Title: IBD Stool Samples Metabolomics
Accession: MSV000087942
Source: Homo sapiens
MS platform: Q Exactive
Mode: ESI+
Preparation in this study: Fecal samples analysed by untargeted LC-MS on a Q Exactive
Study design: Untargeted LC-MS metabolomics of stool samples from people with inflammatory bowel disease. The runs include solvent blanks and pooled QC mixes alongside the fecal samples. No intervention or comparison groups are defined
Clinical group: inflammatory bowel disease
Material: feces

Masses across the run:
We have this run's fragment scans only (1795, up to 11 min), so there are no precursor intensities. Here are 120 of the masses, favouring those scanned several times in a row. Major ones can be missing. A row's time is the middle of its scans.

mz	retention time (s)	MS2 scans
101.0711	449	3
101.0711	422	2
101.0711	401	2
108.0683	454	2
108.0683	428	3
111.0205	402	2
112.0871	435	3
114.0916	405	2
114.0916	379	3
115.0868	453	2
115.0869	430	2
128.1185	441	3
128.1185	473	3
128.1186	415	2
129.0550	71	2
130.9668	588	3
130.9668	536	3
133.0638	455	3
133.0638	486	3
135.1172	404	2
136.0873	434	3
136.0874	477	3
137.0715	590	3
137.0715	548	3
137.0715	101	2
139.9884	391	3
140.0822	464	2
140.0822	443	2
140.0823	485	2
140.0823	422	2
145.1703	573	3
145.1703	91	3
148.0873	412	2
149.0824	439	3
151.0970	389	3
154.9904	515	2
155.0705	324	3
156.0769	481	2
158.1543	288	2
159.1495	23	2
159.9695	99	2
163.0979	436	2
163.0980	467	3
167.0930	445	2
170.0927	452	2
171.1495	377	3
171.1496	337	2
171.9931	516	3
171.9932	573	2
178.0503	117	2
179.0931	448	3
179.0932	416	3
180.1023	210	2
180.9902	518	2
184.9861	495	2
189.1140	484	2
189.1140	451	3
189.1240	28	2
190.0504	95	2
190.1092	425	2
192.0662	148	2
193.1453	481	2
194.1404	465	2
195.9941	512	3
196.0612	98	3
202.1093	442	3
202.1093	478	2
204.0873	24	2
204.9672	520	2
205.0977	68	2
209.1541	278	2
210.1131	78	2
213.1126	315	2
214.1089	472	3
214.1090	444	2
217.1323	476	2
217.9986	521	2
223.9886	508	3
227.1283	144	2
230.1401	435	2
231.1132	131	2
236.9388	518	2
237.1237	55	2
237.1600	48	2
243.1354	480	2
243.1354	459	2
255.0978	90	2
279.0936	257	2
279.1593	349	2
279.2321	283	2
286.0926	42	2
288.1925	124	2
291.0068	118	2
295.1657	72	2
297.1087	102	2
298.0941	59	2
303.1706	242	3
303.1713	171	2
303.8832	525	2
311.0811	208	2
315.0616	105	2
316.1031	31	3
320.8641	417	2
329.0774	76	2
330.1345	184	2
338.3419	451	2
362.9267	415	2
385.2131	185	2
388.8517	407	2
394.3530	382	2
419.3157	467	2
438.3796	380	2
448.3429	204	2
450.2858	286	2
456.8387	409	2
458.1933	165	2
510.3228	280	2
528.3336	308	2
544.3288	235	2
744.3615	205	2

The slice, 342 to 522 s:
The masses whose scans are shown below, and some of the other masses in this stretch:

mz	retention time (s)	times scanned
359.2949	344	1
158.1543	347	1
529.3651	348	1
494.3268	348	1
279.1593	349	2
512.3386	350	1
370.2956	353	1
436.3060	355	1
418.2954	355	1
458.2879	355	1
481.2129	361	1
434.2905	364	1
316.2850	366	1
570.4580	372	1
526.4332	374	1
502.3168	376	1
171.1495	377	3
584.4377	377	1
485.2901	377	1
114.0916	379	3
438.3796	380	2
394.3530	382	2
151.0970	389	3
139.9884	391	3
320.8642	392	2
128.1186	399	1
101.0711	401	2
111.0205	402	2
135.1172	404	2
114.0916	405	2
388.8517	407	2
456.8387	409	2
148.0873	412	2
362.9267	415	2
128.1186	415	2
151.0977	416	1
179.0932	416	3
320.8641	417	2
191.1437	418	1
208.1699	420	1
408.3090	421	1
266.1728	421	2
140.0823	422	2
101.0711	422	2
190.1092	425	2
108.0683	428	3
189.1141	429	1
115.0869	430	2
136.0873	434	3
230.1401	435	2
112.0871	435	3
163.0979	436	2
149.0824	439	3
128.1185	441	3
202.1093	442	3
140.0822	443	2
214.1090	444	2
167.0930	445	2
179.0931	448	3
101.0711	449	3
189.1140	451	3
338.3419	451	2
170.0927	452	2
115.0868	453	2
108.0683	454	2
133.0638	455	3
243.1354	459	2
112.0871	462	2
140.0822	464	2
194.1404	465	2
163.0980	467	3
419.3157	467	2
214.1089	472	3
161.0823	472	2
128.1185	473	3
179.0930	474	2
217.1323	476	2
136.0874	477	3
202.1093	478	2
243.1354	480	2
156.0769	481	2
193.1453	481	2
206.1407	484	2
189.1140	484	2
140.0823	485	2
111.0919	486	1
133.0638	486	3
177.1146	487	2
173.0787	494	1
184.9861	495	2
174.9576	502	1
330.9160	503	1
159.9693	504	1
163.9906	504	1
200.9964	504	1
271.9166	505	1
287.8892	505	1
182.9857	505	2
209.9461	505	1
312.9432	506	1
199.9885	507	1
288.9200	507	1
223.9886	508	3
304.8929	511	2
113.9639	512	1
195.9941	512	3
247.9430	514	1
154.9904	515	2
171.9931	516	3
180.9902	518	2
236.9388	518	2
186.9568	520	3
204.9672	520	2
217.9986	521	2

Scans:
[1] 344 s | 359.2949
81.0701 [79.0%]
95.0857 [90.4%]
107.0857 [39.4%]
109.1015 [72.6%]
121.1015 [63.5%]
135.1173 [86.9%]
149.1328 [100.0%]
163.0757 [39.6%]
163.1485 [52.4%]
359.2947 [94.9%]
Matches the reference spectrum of Lithocholic acid. Formula C24H40O3, ion [M+H-H2O]+, structure CC(CCC(=O)O)C1CCC2C3CCC4CC(O)CCC4(C)C3CCC12C.
Peaks:
m/z 81.0701 C6H9+
m/z 95.0857 C7H11+
m/z 107.0857 C8H11+
m/z 109.1015 C8H13+
m/z 121.1015 C9H13+
m/z 135.1173 C10H15+
m/z 149.1328 C11H17+
m/z 163.1485 C12H19+
m/z 359.2947 C24H39O2+ precursor

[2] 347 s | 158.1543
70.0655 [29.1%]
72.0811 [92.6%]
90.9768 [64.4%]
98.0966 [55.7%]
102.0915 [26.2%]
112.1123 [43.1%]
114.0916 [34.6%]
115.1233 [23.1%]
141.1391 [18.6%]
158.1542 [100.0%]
C9H20NO+; most likely C9H19NO as [M+H]+. No structure assigned. (p = 0.90).
Peaks:
m/z 70.0655 C4H8N+
m/z 72.0811 C4H10N+
m/z 98.0966 C6H12N+
m/z 102.0915 C5H12NO+
m/z 112.1123 C7H14N+
m/z 114.0916 C6H12NO+
m/z 158.1542 C9H20NO+ precursor

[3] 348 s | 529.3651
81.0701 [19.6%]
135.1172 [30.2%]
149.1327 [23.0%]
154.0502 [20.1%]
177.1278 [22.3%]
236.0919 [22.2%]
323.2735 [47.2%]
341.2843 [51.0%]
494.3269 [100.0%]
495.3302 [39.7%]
C31H49N2O5+; most likely C31H45NO5 as [M+NH4]+. No structure assigned. (p = 0.92).
Possible structures for C31H45NO5 [M+NH4]+ (probability):
CC(CCC(=O)Nc1ccc(O)c(C(=O)O)c1)C1CCC2C3CCC4CC(O)CCC4(C)C3CCC12C (in silico) (15%)
CC(CCC(=O)Nc1ccc(O)c(C(=O)O)c1)C1CCC2C3C(O)CC4CCCCC4(C)C3CCC12C (6%)
none of these (79%)
Peaks:
m/z 81.0701 C6H9+
m/z 135.1172 C10H15+
m/z 149.1327 C11H17+
m/z 154.0502 C7H8NO3+
m/z 177.1278 C12H17O+
m/z 236.0919 C12H14NO4+
m/z 323.2735 C24H35+
m/z 341.2843 C24H37O+
m/z 494.3269 C31H44NO4+

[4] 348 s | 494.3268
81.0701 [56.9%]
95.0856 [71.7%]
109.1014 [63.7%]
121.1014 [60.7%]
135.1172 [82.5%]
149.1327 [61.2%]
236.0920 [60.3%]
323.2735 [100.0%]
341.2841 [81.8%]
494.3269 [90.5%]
Appears at about the same time as scan 3, and the two masses fit one molecule, C31H45NO5, as [M+NH4]+ there and [M+H-H2O]+ here. That would make the ion C31H44NO4+.
Peaks:
m/z 81.0701 C6H9+
m/z 95.0856 C7H11+
m/z 109.1014 C8H13+
m/z 121.1014 C9H13+
m/z 135.1172 C10H15+
m/z 149.1327 C11H17+
m/z 323.2735 C24H35+
m/z 341.2841 C24H37O+
m/z 494.3269 C31H44NO4+ precursor

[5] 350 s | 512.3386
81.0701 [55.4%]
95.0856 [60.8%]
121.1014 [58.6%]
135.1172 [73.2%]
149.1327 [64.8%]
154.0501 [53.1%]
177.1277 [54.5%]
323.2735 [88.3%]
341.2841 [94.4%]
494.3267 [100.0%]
Elutes with scan 3, and the two masses fit one molecule, C31H45NO5, as [M+NH4]+ there and [M+H]+ here. So this ion is probably C31H46NO5+.
Peaks:
m/z 81.0701 C6H9+
m/z 95.0856 C7H11+
m/z 121.1014 C9H13+
m/z 135.1172 C10H15+
m/z 149.1327 C11H17+
m/z 154.0501 C7H8NO3+
m/z 177.1277 C12H17O+
m/z 323.2735 C24H35+
m/z 341.2841 C24H37O+
m/z 494.3267 C31H44NO4+

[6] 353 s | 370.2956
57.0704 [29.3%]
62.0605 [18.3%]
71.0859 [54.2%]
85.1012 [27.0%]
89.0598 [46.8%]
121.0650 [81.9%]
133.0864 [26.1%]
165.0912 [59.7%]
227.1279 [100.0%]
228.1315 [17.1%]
Composition C21H40NO4+; not identified further. (p = 1.00).
Peaks:
m/z 57.0704 C4H9+
m/z 71.0859 C5H11+
m/z 85.1012 C6H13+
m/z 121.0650 C8H9O+
m/z 165.0912 C10H13O2+
m/z 227.1279 C12H19O4+

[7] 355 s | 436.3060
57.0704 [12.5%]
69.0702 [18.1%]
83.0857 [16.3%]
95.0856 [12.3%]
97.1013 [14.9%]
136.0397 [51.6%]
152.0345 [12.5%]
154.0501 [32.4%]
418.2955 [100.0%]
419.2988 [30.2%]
Composition C25H42NO5+; not identified further. (p = 1.00). Likely class: Benzene and substituted derivatives.
Peaks:
m/z 57.0704 C4H9+
m/z 69.0702 C5H9+
m/z 83.0857 C6H11+
m/z 95.0856 C7H11+
m/z 97.1013 C7H13+
m/z 136.0397 C7H6NO2+
m/z 152.0345 C7H6NO3+
m/z 154.0501 C7H8NO3+
m/z 418.2955 C25H40NO4+

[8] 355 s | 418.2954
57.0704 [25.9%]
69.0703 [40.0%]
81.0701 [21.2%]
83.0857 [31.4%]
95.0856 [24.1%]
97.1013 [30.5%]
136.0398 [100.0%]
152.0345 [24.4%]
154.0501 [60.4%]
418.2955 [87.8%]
Composition C25H40NO4+; not identified further. (p = 1.00).
Peaks:
m/z 57.0704 C4H9+
m/z 69.0703 C5H9+
m/z 81.0701 C6H9+
m/z 83.0857 C6H11+
m/z 95.0856 C7H11+
m/z 97.1013 C7H13+
m/z 136.0398 C7H6NO2+
m/z 152.0345 C7H6NO3+
m/z 154.0501 C7H8NO3+
m/z 418.2955 C25H40NO4+ precursor

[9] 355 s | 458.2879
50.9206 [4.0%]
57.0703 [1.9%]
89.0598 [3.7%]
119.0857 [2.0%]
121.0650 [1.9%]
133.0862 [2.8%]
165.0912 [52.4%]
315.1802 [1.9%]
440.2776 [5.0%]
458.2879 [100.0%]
C25H41NNaO5+; most likely C25H41NO5 as [M+Na]+. No structure assigned. This ion alone may not settle the call. (p = 0.93).
Peaks:
m/z 165.0912 C10H13O2+
m/z 440.2776 C25H39NNaO4+
m/z 458.2879 C25H41NNaO5+ precursor

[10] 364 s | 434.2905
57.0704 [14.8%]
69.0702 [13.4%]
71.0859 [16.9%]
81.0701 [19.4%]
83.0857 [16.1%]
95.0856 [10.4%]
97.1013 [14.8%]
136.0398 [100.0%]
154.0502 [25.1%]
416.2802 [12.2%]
Composition C25H40NO5+; not identified further. (p = 1.00).
Peaks:
m/z 57.0704 C4H9+
m/z 69.0702 C5H9+
m/z 71.0859 C5H11+
m/z 81.0701 C6H9+
m/z 83.0857 C6H11+
m/z 95.0856 C7H11+
m/z 97.1013 C7H13+
m/z 136.0398 C7H6NO2+
m/z 154.0502 C7H8NO3+
m/z 416.2802 C25H38NO4+

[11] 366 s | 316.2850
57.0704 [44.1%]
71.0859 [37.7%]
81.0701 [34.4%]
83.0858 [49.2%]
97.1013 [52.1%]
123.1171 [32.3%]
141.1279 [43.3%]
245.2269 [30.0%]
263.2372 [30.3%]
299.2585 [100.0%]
C18H38NO3+; most likely C18H34O3 as [M+NH4]+. No structure assigned. (p = 0.97). Likely class: Fatty Acyls.
Peaks:
m/z 57.0704 C4H9+
m/z 71.0859 C5H11+
m/z 81.0701 C6H9+
m/z 83.0858 C6H11+
m/z 97.1013 C7H13+
m/z 123.1171 C9H15+
m/z 141.1279 C9H17O+
m/z 245.2269 C18H29+
m/z 263.2372 C18H31O+
m/z 299.2585 C18H35O3+

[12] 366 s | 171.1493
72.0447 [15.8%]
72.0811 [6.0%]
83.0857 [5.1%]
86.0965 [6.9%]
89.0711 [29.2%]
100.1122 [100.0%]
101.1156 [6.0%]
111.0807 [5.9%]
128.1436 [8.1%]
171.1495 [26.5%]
C9H19N2O+; most likely C9H18N2O as [M+H]+. No structure assigned. (p = 0.92).
Possible structures for C9H18N2O [M+H]+ (probability):
3-amino-N-cyclohexylpropanamide, NCCC(=O)NC1CCCCC1 (4%)
1-Cyclohexyl-3-ethylurea, CCNC(=O)NC1CCCCC1 (4%)
2-amino-N-cyclohexylpropanamide, CC(N)C(=O)NC1CCCCC1 (3%)
none of these (89%)
Peaks:
m/z 72.0447 C3H6NO+
m/z 72.0811 C4H10N+
m/z 83.0857 C6H11+
m/z 86.0965 C5H12N+
m/z 89.0711 C3H9N2O+
m/z 100.1122 C6H14N+
m/z 111.0807 C7H11O+
m/z 128.1436 C8H18N+
m/z 171.1495 C9H19N2O+ precursor

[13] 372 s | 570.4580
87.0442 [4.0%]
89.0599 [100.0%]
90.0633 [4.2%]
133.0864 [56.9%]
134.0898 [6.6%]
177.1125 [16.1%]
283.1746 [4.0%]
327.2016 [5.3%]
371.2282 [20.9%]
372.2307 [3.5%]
C29H64NO9+; most likely C29H60O9 as [M+NH4]+. No structure assigned. (p = 0.96). Likely class: Organooxygen compounds.
Possible structures for C29H60O9 [M+NH4]+ (probability):
CCCCCCCCCCCC(C)OCCOCCOCCOCCOCCOCCOCCOCCO (26%)
CCCCCCCCCCCCCOCCOCCOCCOCCOCCOCCOCCOCCO (14%)
CCCCCCCCCCC(CC)OCCOCCOCCOCCOCCOCCOCCOCCO (in silico) (4%)
CCCCCCC(CCCCCC)OCCOCCOCCOCCOCCOCCOCCOCCO (in silico) (3%)
none of these (53%)
Peaks:
m/z 89.0599 C4H9O2+
m/z 133.0864 C6H13O3+
m/z 177.1125 C8H17O4+
m/z 327.2016 C14H31O8+
m/z 371.2282 C16H35O9+

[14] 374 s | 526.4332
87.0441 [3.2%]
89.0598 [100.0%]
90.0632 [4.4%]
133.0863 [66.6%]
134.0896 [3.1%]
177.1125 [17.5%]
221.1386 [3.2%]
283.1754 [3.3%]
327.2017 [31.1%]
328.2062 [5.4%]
C27H60NO8+; most likely C27H56O8 as [M+NH4]+. No structure assigned. (p = 0.98). Likely class: Organooxygen compounds.
Possible structures for C27H56O8 [M+NH4]+ (probability):
CCCCCCCCCCCCCOCCOCCOCCOCCOCCOCCOCCO (19%)
CCCCCCCCCCCC(C)OCCOCCOCCOCCOCCOCCOCCO (in silico) (10%)
none of these (71%)
Peaks:
m/z 327.2017 C14H31O8+

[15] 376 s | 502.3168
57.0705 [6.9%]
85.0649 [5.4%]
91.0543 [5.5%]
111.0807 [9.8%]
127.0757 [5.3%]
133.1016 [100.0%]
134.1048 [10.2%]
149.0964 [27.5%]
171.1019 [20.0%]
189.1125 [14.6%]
Level 3: C29H40O6 | [M+NH4]+ | CCCc1ccc(C2OC(C(O)CO)C3OC(c4ccc(CCC)cc4)OC(CCC)C3O2)cc1 or isomer.
Peaks:
m/z 85.0649 C5H9O+
m/z 91.0543 C7H7+
m/z 133.1016 C10H13+
m/z 149.0964 C10H13O+
m/z 171.1019 C9H15O3+
m/z 189.1125 C9H17O4+

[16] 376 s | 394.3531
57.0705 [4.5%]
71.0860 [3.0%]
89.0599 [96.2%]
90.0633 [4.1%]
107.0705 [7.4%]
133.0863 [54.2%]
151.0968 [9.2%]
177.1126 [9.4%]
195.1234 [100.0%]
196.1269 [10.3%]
C21H48NO5+; most likely C21H44O5 as [M+NH4]+. No structure assigned. (p = 0.98). Likely class: Organooxygen compounds.
Possible structures for C21H44O5 [M+NH4]+ (probability):
2-[2-[2-(2-tridecoxyethoxy)ethoxy]ethoxy]ethanol, CCCCCCCCCCCCCOCCOCCOCCOCCO (13%)
2-[2-[2-(2-tridecan-7-yloxyethoxy)ethoxy]ethoxy]ethanol, CCCCCCC(CCCCCC)OCCOCCOCCOCCO (6%)
CCCCCCCCCCCC(C)OCCOCCOCCOCCO (in silico) (4%)
none of these (77%)
Peaks:
m/z 57.0705 C4H9+
m/z 107.0705 C4H11O3+
m/z 151.0968 C6H15O4+
m/z 195.1234 C8H19O5+

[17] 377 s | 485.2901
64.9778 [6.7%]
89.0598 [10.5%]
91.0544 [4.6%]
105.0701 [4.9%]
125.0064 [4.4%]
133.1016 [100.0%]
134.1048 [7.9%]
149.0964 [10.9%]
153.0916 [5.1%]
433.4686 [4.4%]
Elutes with scan 15, and the two masses fit one molecule, C29H40O6, as [M+NH4]+ there and [M+H]+ here. [M+H]+ of C29H40O6; best candidate, uncertain: CCCc1ccc(C2OC(C(O)CO)C3OC(c4ccc(CCC)cc4)OC(CCC)C3O2)cc1. (p = 0.57).
Possible structures for C29H40O6 [M+H]+ (probability):
CCCc1ccc(C2OC(C(O)CO)C3OC(c4ccc(CCC)cc4)OC(CCC)C3O2)cc1 (57%)
none of these (43%)
Peaks:
m/z 91.0544 C7H7+
m/z 105.0701 C8H9+
m/z 133.1016 C10H13+
m/z 149.0964 C10H13O+
m/z 153.0916 C9H13O2+

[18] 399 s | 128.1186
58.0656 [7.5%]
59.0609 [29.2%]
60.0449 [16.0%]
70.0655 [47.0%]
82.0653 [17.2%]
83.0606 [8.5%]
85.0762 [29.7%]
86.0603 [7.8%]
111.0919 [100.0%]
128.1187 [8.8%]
Composition C6H14N3+; not identified further. (p = 1.00).
Possible structures for C6H13N3 [M+H]+ (probability):
2-(2-methyl-4,5-dihydroimidazol-1-yl)ethanamine, CC1=NCCN1CCN (10%)
none of these (90%)
Peaks:
m/z 58.0656 C3H8N+
m/z 59.0609 C2H7N2+
m/z 70.0655 C4H8N+
m/z 82.0653 C5H8N+
m/z 83.0606 C4H7N2+
m/z 85.0762 C4H9N2+
m/z 111.0919 C6H11N2+
m/z 128.1187 C6H14N3+ precursor

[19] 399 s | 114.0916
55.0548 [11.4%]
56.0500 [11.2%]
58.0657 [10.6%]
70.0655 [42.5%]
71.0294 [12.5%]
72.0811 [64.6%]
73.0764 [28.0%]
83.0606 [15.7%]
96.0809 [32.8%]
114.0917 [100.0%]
Composition C6H12NO+; not identified further. (p = 0.96).
Peaks:
m/z 55.0548 C4H7+
m/z 56.0500 C3H6N+
m/z 58.0657 C3H8N+
m/z 70.0655 C4H8N+
m/z 72.0811 C4H10N+
m/z 96.0809 C6H10N+
m/z 114.0917 C6H12NO+ precursor

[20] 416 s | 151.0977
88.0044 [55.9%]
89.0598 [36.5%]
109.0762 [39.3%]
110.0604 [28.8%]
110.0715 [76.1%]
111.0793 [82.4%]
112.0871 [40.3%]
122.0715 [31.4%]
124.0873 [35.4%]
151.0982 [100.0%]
Composition C7H11N4+; not identified further. (p = 0.96).
Peaks:
m/z 109.0762 C6H9N2+
m/z 110.0715 C5H8N3+
m/z 112.0871 C5H10N3+
m/z 122.0715 C6H8N3+
m/z 124.0873 C6H10N3+
m/z 151.0982 C7H11N4+ precursor

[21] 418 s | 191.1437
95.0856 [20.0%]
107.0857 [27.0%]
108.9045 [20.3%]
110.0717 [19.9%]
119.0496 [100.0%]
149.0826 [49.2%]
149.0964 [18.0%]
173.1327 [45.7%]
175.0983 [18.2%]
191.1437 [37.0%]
Composition C13H19O+; not identified further. (p = 0.93).
Peaks:
m/z 95.0856 C7H11+
m/z 107.0857 C8H11+
m/z 119.0496 C8H7O+
m/z 149.0964 C10H13O+
m/z 173.1327 C13H17+
m/z 191.1437 C13H19O+ precursor

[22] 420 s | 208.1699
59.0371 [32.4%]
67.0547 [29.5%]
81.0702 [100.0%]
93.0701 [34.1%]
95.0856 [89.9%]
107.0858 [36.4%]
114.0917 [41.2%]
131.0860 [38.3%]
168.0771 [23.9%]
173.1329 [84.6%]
Tentatively the lipid FA 13:3 amide (C13H21NO, [M+H]+). (p = 0.53).
Peaks:
m/z 67.0547 C5H7+
m/z 81.0702 C6H9+
m/z 93.0701 C7H9+
m/z 95.0856 C7H11+
m/z 107.0858 C8H11+
m/z 114.0917 C6H12NO+
m/z 131.0860 C10H11+
m/z 173.1329 C13H17+

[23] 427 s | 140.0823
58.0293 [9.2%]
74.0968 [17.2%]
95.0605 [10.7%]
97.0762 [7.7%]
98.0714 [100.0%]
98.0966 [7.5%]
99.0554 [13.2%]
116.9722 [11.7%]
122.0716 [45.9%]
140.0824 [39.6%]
C6H10N3O+; most likely C6H9N3O as [M+H]+. No structure assigned. (p = 0.95).
Peaks:
m/z 58.0293 C2H4NO+
m/z 95.0605 C5H7N2+
m/z 97.0762 C5H9N2+
m/z 98.0714 C4H8N3+
m/z 99.0554 C4H7N2O+
m/z 122.0716 C6H8N3+
m/z 140.0824 C6H10N3O+ precursor

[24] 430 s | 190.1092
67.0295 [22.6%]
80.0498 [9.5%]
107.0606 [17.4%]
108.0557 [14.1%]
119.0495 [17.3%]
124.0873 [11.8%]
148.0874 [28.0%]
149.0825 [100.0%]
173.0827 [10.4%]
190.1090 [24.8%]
Composition C9H12N5+; not identified further. (p = 0.99).
Peaks:
m/z 67.0295 C3H3N2+
m/z 80.0498 C5H6N+
m/z 107.0606 C6H7N2+
m/z 108.0557 C5H6N3+
m/z 124.0873 C6H10N3+
m/z 148.0874 C8H10N3+
m/z 149.0825 C7H9N4+
m/z 173.0827 C9H9N4+
m/z 190.1090 C9H12N5+ precursor

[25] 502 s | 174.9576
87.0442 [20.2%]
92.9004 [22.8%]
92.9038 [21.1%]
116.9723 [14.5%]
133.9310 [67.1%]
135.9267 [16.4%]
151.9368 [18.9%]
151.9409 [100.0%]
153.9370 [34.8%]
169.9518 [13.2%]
Likely inorganic or metal-containing ion. (p = 0.80)

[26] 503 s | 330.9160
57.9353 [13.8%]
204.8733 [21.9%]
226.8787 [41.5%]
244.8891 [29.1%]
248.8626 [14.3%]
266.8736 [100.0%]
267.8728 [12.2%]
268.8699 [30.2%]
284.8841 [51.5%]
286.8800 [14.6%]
Likely inorganic or metal-containing ion. (p = 0.80)

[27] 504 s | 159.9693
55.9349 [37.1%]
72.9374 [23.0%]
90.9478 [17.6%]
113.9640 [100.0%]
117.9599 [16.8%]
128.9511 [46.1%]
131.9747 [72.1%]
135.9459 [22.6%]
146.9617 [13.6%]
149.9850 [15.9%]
Likely inorganic or metal-containing ion. (p = 0.80)

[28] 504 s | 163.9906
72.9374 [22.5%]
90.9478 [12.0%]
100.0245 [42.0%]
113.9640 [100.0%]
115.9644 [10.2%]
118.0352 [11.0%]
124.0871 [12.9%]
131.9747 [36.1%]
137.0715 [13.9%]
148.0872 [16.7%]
Likely inorganic or metal-containing ion. (p = 0.80)

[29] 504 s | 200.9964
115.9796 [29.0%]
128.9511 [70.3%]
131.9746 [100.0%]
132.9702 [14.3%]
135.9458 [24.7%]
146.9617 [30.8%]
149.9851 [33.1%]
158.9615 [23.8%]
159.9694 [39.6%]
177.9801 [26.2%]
Likely inorganic or metal-containing ion. (p = 0.80)

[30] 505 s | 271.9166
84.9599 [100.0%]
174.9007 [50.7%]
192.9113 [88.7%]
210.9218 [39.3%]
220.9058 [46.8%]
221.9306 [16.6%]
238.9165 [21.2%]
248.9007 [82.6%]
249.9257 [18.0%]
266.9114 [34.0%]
Likely inorganic or metal-containing ion. (p = 0.80)

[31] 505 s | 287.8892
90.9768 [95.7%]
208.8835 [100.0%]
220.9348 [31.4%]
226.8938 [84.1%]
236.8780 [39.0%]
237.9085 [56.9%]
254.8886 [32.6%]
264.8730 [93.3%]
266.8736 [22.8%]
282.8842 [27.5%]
Likely inorganic or metal-containing ion. (p = 0.80)

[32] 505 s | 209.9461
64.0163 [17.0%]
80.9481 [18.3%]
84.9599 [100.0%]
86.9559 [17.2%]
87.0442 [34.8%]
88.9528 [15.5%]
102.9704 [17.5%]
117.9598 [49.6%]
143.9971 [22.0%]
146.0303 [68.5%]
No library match. No formula scored well.

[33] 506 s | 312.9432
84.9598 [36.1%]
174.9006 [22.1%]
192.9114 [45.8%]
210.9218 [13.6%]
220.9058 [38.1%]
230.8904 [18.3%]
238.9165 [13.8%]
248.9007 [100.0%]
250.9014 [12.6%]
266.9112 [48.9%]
Likely inorganic or metal-containing ion. (p = 0.80)

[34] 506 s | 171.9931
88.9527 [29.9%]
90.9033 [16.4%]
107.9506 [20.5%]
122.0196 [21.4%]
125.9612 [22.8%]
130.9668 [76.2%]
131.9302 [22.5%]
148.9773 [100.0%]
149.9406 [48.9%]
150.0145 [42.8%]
Likely inorganic or metal-containing ion. (p = 0.80)

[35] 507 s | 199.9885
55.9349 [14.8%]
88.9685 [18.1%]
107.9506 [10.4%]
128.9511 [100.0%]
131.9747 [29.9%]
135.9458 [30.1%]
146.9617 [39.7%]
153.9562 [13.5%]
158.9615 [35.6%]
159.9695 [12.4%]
Likely inorganic or metal-containing ion. (p = 0.80)

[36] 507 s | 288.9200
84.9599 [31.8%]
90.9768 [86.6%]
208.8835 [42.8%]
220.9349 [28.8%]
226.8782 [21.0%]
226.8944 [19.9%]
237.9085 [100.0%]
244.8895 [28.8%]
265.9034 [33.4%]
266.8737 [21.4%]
Likely inorganic or metal-containing ion. (p = 0.80)

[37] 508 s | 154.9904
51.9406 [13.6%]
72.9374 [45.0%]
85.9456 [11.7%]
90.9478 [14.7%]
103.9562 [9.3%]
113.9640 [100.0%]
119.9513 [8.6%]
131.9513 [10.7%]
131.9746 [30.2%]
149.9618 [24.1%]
Likely inorganic or metal-containing ion. (p = 0.80)

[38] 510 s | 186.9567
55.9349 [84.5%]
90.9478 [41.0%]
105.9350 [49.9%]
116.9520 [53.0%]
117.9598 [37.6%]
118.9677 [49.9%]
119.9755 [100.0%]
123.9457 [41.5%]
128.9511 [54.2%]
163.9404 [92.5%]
Likely inorganic or metal-containing ion. (p = 0.80)

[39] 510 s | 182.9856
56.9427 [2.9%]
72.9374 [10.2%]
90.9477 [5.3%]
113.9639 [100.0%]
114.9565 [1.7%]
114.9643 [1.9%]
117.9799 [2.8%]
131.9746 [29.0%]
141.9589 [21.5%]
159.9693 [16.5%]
Likely inorganic or metal-containing ion. (p = 0.80)

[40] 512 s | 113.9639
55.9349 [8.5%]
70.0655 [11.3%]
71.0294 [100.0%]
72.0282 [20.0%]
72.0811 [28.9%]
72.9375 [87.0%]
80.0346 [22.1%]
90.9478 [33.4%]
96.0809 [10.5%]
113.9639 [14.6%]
Probably not a sample metabolite as such: iron adduct ion, FeC2H4NO+. This scan alone may not settle the call. (p = 0.95)

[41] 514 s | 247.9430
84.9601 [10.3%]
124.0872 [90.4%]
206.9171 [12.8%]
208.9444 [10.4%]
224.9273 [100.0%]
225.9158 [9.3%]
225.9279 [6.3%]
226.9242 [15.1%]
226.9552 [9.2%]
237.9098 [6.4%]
Likely inorganic or metal-containing ion. (p = 0.80)

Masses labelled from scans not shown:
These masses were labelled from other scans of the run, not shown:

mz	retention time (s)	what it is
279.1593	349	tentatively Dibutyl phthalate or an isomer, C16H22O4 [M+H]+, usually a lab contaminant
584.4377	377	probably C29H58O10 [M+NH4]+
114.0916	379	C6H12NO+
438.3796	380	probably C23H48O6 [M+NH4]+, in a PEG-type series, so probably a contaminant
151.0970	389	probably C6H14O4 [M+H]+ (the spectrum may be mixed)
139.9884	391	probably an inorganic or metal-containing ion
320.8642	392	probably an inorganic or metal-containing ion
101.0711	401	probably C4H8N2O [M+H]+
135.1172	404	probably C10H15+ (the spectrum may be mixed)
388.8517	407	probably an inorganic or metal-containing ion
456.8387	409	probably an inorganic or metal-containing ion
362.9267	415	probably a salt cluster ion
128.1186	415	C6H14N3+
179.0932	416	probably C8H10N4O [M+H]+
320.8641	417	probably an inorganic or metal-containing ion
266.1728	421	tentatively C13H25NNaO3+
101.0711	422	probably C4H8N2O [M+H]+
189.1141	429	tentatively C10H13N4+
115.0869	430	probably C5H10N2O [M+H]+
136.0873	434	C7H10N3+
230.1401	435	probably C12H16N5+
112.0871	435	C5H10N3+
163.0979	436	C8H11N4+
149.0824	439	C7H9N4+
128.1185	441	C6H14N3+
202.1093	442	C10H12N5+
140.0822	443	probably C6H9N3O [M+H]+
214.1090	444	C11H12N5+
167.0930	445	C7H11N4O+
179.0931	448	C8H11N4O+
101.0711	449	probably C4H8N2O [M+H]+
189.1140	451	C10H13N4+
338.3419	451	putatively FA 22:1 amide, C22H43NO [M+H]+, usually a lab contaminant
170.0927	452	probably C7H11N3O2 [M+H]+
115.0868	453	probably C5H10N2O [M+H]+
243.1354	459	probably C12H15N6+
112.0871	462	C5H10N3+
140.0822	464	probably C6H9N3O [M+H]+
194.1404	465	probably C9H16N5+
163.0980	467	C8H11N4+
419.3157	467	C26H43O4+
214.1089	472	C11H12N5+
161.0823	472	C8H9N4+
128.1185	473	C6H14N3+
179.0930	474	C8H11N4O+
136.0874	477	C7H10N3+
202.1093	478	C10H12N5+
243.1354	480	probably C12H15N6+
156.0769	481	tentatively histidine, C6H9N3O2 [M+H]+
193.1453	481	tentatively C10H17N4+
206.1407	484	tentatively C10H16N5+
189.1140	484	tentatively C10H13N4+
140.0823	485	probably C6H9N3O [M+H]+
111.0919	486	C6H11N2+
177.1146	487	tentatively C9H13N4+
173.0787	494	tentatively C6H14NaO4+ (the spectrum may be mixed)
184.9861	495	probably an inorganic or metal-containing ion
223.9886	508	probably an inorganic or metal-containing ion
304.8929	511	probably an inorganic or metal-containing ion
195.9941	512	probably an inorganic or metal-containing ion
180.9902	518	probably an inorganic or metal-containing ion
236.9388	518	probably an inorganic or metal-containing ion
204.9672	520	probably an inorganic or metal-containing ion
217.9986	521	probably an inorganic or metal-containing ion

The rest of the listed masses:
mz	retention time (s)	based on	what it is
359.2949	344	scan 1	putatively Lithocholic acid, C24H40O3 [M+H-H2O]+
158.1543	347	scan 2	probably C9H19NO [M+H]+
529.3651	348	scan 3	probably C31H45NO5 [M+NH4]+
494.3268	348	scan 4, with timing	probably [M+H-H2O]+ of the molecule that gives 529.3651 (C31H45NO5)
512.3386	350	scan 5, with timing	probably [M+H]+ of the molecule that gives 529.3651 (C31H45NO5)
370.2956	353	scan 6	C21H40NO4+
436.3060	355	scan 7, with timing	probably [M+H]+ of the molecule that gives 458.2879 (C25H41NO5)
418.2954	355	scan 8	C25H40NO4+
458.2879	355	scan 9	probably C25H41NO5 [M+Na]+
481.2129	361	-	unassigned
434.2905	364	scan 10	C25H40NO5+
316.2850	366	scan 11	probably C18H34O3 [M+NH4]+
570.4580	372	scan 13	probably C29H60O9 [M+NH4]+, in a PEG-type series, so probably a contaminant
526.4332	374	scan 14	probably C27H56O8 [M+NH4]+, in a PEG-type series, so probably a contaminant
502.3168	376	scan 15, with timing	probably [M+NH4]+ of the molecule that gives 485.2901 (C29H40O6)
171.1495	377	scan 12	probably C9H18N2O [M+H]+
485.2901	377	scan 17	tentatively CCCc1ccc(C2OC(C(O)CO)C3OC(c4ccc(CCC)cc4)OC(CCC)C3O2)cc1, C29H40O6 [M+H]+
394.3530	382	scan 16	probably C21H44O5 [M+NH4]+, in a PEG-type series, so probably a contaminant
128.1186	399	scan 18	C6H14N3+
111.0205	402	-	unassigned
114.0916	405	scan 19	C6H12NO+
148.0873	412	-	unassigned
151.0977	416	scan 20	C7H11N4+
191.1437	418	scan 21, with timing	probably [M+H-NH3]+ of the molecule that gives 208.1699 (tentatively FA 13:3 amide)
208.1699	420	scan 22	tentatively FA 13:3 amide, C13H21NO [M+H]+
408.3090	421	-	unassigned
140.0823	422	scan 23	probably C6H9N3O [M+H]+
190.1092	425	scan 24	C9H12N5+
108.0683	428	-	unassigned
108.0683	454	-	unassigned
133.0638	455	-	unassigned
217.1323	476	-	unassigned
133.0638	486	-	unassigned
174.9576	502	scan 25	probably an inorganic or metal-containing ion
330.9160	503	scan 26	probably an inorganic or metal-containing ion
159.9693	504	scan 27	probably an inorganic or metal-containing ion
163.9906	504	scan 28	probably an inorganic or metal-containing ion
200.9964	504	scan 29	probably an inorganic or metal-containing ion
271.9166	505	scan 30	probably an inorganic or metal-containing ion
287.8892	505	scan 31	probably an inorganic or metal-containing ion
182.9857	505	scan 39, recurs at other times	probably an inorganic or metal-containing ion (perhaps background, or a peak's tail)
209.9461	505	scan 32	unassigned
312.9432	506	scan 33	probably an inorganic or metal-containing ion
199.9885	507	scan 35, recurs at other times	probably an inorganic or metal-containing ion (perhaps background, or a peak's tail)
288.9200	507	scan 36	probably an inorganic or metal-containing ion
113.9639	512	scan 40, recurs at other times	probably an iron adduct ion (perhaps background, or a peak's tail)
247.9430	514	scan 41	probably an inorganic or metal-containing ion
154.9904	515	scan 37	probably an inorganic or metal-containing ion
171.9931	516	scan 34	probably an inorganic or metal-containing ion
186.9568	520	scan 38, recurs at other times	probably an inorganic or metal-containing ion (perhaps background, or a peak's tail)

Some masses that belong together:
- At 348 s, 3 masses probably come from one molecule, C31H45NO5: 529.3651 [M+NH4]+, 512.3386 [M+H]+ and 494.3268 [M+H-H2O]+.
- At 355 s, 2 masses probably come from one molecule, C25H41NO5: 458.2879 [M+Na]+ and 436.3060 [M+H]+.
- At 377 s, 2 masses probably come from one molecule, tentatively CCCc1ccc(C2OC(C(O)CO)C3OC(c4ccc(CCC)cc4)OC(CCC)C3O2)cc1 (C29H40O6): 485.2901 [M+H]+ and 502.3168 [M+NH4]+.
- At 420 s, 2 masses probably come from one molecule, tentatively FA 13:3 amide (C13H21NO): 208.1699 [M+H]+ and 191.1437 [M+H-NH3]+.